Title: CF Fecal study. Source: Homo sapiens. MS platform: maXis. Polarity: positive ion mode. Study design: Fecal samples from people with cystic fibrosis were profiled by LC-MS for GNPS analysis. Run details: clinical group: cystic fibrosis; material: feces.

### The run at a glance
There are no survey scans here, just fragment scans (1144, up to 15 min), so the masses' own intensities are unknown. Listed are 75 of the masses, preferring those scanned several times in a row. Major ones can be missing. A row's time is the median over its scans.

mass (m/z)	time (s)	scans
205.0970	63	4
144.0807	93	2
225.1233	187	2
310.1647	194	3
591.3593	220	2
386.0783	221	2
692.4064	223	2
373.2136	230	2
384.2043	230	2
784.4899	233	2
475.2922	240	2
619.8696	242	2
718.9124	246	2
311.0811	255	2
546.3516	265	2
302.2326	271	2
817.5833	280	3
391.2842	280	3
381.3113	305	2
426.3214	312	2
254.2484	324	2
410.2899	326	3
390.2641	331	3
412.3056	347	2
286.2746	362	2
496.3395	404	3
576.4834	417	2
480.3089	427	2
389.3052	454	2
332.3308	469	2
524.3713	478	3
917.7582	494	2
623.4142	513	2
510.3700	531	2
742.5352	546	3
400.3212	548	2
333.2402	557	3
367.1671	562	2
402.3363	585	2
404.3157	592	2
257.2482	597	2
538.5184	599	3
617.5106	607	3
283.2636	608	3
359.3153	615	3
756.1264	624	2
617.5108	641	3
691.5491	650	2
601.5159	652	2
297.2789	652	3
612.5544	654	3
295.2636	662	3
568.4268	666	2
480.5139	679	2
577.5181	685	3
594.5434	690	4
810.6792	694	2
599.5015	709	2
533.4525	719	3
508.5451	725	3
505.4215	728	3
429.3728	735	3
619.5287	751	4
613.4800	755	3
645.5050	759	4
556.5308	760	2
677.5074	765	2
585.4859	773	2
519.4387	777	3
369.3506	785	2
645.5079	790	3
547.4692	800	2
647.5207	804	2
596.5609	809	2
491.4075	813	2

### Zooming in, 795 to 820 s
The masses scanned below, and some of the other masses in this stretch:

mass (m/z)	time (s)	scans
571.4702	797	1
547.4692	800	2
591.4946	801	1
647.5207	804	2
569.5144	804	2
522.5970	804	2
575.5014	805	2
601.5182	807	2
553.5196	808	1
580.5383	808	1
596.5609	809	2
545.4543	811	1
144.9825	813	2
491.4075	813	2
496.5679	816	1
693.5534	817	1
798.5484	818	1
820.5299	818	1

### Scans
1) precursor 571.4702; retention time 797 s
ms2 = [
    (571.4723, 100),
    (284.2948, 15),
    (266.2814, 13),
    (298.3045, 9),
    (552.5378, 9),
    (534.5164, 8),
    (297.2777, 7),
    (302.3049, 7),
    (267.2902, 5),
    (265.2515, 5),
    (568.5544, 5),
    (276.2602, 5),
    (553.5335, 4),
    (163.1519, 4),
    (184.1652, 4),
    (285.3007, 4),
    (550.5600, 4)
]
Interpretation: The ion is C35H64NaO4+. This ion alone may not settle the call.

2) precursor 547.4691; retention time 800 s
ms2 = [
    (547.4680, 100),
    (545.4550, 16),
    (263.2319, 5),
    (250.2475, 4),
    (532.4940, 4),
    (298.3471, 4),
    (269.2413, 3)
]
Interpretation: Best ion formula, uncertain: C33H64NaO4+. This ion alone may not settle the call.

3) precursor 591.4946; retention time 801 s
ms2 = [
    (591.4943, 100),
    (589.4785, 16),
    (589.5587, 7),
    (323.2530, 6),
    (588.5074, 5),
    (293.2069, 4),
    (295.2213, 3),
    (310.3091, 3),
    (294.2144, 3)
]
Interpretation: Best ion formula, uncertain: C35H68NaO5+. A better scan would help confirm this.

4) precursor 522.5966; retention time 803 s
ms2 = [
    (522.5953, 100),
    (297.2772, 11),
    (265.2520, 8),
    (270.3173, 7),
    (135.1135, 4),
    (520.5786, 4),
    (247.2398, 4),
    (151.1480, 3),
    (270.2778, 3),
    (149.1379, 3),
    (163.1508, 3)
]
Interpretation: Best ion formula, uncertain: C36H76N+.

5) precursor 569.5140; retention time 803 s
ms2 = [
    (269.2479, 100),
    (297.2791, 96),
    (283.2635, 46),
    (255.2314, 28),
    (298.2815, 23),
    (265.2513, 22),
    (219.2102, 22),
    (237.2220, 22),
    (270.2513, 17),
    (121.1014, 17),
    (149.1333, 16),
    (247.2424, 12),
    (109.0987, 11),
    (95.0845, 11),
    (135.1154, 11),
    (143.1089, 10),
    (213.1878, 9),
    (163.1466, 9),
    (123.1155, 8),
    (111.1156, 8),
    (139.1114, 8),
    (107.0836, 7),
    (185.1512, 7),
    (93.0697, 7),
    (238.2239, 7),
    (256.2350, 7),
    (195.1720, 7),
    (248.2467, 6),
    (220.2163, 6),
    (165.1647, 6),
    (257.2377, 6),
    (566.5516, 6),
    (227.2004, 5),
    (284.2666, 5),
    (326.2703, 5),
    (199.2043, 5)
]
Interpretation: Likely formula C35H68O5 ([M+H]+, ion C35H69O5+). Estimated probability 0.97. Likely class: Fatty Acyls.
Peaks:
- 297.2791 C19H37O2+
- 283.2635 C18H35O2+
- 269.2479 C17H33O2+
- 265.2513 C18H33O+
- 255.2314 C16H31O2+
- 247.2424 C18H31+
- 237.2220 C16H29O+
- 227.2004 C14H27O2+
- 219.2102 C16H27+
- 199.2043 C13H27O+
- 165.1647 C12H21+
- 149.1333 C11H17+
- 139.1114 C9H15O+
- 121.1014 C9H13+
- 95.0845 C7H11+
- 93.0697 C7H9+

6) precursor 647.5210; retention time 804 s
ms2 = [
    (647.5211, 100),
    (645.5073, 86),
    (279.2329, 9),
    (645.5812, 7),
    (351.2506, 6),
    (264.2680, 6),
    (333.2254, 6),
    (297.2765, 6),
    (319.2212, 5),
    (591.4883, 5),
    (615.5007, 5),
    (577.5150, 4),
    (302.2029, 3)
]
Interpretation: Ranked ion formulas (unconfirmed): C35H71N2O8+ 0.39.

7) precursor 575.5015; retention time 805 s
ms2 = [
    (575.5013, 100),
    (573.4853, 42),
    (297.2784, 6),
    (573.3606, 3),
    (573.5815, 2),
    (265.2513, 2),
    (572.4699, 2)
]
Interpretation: Best ion formula, uncertain: C35H68NaO4+. A better scan would help confirm this.

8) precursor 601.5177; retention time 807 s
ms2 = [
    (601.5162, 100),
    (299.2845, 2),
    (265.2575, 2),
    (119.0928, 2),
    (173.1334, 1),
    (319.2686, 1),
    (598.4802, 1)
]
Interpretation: Best ion formula, uncertain: C37H70NaO4+. A better scan would help confirm this.

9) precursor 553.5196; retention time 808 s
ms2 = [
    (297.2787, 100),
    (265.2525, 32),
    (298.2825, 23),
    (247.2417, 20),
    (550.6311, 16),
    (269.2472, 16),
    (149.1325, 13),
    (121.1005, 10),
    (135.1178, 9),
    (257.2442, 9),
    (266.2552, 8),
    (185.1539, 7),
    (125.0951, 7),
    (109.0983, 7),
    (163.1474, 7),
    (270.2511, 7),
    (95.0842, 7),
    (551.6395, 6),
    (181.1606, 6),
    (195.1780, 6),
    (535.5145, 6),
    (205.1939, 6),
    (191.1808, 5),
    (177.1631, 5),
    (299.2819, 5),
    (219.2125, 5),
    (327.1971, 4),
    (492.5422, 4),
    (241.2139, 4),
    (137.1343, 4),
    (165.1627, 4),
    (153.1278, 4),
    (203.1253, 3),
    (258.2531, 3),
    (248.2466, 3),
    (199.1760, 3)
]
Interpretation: The ion is C35H69O4+. Estimated probability 0.99. Likely class: Fatty Acyls.
Peaks:
- 297.2787 C19H37O2+
- 269.2472 C17H33O2+
- 265.2525 C18H33O+
- 247.2417 C18H31+
- 205.1939 C15H25+
- 191.1808 C14H23+
- 185.1539 C11H21O2+
- 177.1631 C13H21+
- 165.1627 C12H21+
- 163.1474 C12H19+
- 149.1325 C11H17+
- 135.1178 C10H15+
- 125.0951 C8H13O+
- 121.1005 C9H13+

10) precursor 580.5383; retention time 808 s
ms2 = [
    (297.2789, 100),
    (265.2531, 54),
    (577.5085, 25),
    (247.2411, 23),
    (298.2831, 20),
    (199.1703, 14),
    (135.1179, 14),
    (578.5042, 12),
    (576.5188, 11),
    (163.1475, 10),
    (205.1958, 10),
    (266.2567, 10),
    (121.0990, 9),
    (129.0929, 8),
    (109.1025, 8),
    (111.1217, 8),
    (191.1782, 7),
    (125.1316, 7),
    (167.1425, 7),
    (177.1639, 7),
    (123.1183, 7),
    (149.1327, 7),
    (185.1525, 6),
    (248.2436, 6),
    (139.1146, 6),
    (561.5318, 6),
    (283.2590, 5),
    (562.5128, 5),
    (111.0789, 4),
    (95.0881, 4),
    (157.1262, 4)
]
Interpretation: By mass alone: 149.1327 C11H17+, 135.1179 C10H15+, 125.1316 C9H17+.

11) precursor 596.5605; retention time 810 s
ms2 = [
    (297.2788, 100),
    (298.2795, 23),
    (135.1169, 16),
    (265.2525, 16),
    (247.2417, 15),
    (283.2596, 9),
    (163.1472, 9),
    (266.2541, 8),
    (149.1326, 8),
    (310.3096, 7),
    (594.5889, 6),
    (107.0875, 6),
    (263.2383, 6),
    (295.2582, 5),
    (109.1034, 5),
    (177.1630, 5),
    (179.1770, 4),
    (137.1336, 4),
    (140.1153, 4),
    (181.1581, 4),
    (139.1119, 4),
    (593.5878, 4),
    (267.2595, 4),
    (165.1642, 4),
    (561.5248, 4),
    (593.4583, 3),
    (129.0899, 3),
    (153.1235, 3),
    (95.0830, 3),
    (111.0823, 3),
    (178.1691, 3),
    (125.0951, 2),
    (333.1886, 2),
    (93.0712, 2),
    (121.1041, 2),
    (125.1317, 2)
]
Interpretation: Likely formula C37H70O4 ([M+NH4]+, ion C37H74NO4+). Estimated probability 0.79.
Peaks:
- 310.3096 C20H40NO+
- 297.2788 C19H37O2+
- 265.2525 C18H33O+
- 263.2383 C18H31O+
- 247.2417 C18H31+
- 181.1581 C12H21O+
- 177.1630 C13H21+
- 163.1472 C12H19+
- 149.1326 C11H17+
- 137.1336 C10H17+
- 135.1169 C10H15+

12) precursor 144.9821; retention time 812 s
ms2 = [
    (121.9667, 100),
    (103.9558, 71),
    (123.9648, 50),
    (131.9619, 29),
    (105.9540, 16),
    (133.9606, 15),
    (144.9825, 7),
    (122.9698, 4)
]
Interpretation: Reads as inorganic or metal-containing ion. Estimated probability 0.80.

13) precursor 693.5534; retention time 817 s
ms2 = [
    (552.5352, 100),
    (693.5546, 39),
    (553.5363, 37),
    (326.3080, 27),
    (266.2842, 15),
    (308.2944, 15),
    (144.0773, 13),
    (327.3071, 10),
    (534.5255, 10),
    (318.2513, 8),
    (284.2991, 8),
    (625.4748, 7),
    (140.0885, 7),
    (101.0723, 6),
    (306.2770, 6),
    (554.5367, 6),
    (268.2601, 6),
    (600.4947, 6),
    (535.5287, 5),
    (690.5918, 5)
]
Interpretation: Probably PE-Cer 35:0;O3, C37H77N2O7P, as [M+H]+. Estimated probability 0.89.
Peaks:
- 693.5546 C37H78N2O7P+ precursor
- 552.5352 C35H70NO3+
- 534.5255 C35H68NO2+
- 308.2944 C20H38NO+
- 306.2770 C20H36NO+
- 266.2842 C18H36N+

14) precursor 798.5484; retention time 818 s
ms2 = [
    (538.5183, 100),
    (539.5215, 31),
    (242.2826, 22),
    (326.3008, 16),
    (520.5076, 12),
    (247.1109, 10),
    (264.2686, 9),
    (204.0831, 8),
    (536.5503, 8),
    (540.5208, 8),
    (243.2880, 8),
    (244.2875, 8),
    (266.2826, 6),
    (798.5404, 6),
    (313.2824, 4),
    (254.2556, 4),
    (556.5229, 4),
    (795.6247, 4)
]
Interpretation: Probably PI-Cer 34:0;O3, C40H80NO12P, as [M+H]+. Estimated probability 0.70.
Peaks:
- 798.5404 C40H81NO12P+ precursor
- 538.5183 C34H68NO3+
- 520.5076 C34H66NO2+
- 266.2826 C18H36N+
- 264.2686 C18H34N+
- 242.2826 C16H36N+

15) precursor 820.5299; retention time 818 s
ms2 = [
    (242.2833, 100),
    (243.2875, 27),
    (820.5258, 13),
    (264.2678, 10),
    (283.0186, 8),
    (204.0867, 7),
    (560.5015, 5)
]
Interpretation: Appears at about the same time as scan 14, and together they fit one molecule, C40H80NO12P, as [M+H]+ there and [M+Na]+ here. Probably PI-Cer 34:0;O3, C40H80NO12P, as [M+Na]+. This ion alone may not settle the call. Estimated probability 0.70.
Peaks:
- 820.5258 C40H80NNaO12P+ precursor
- 283.0186 C6H13NaO9P+
- 242.2833 C16H36N+
- 204.0867 C8H14NO5+

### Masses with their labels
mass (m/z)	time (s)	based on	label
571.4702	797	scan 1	probably C35H64NaO4+
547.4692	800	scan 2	tentatively C33H64NaO4+
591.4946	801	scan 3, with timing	probably [M+Na]+ of the molecule that gives 569.5144 (C35H68O5)
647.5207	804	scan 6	no label
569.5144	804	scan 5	probably C35H68O5 [M+H]+
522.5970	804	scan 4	tentatively C36H76N+
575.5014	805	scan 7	tentatively C35H68NaO4+
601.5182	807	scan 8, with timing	probably [M+Na]+ of the molecule that gives 596.5609 (C37H70O4)
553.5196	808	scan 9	C35H69O4+
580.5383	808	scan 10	no label
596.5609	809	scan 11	probably C37H70O4 [M+NH4]+
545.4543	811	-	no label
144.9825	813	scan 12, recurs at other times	probably an inorganic or metal-containing ion (perhaps background, or a peak's tail)
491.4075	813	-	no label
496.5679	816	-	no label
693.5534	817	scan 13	likely PE-Cer 35:0;O3, C37H77N2O7P [M+H]+
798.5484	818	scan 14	likely PI-Cer 34:0;O3, C40H80NO12P [M+H]+
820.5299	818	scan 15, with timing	probably [M+Na]+ of the molecule that gives 798.5484 (likely PI-Cer 34:0;O3)

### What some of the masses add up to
- At 804 s, 2 masses probably come from one molecule, C35H68O5: 569.5144 [M+H]+ and 591.4946 [M+Na]+.
- At 809 s, 2 masses probably come from one molecule, C37H70O4: 596.5609 [M+NH4]+ and 601.5182 [M+Na]+.
- At 818 s, 2 masses probably come from one molecule, likely PI-Cer 34:0;O3 (C40H80NO12P): 798.5484 [M+H]+ and 820.5299 [M+Na]+.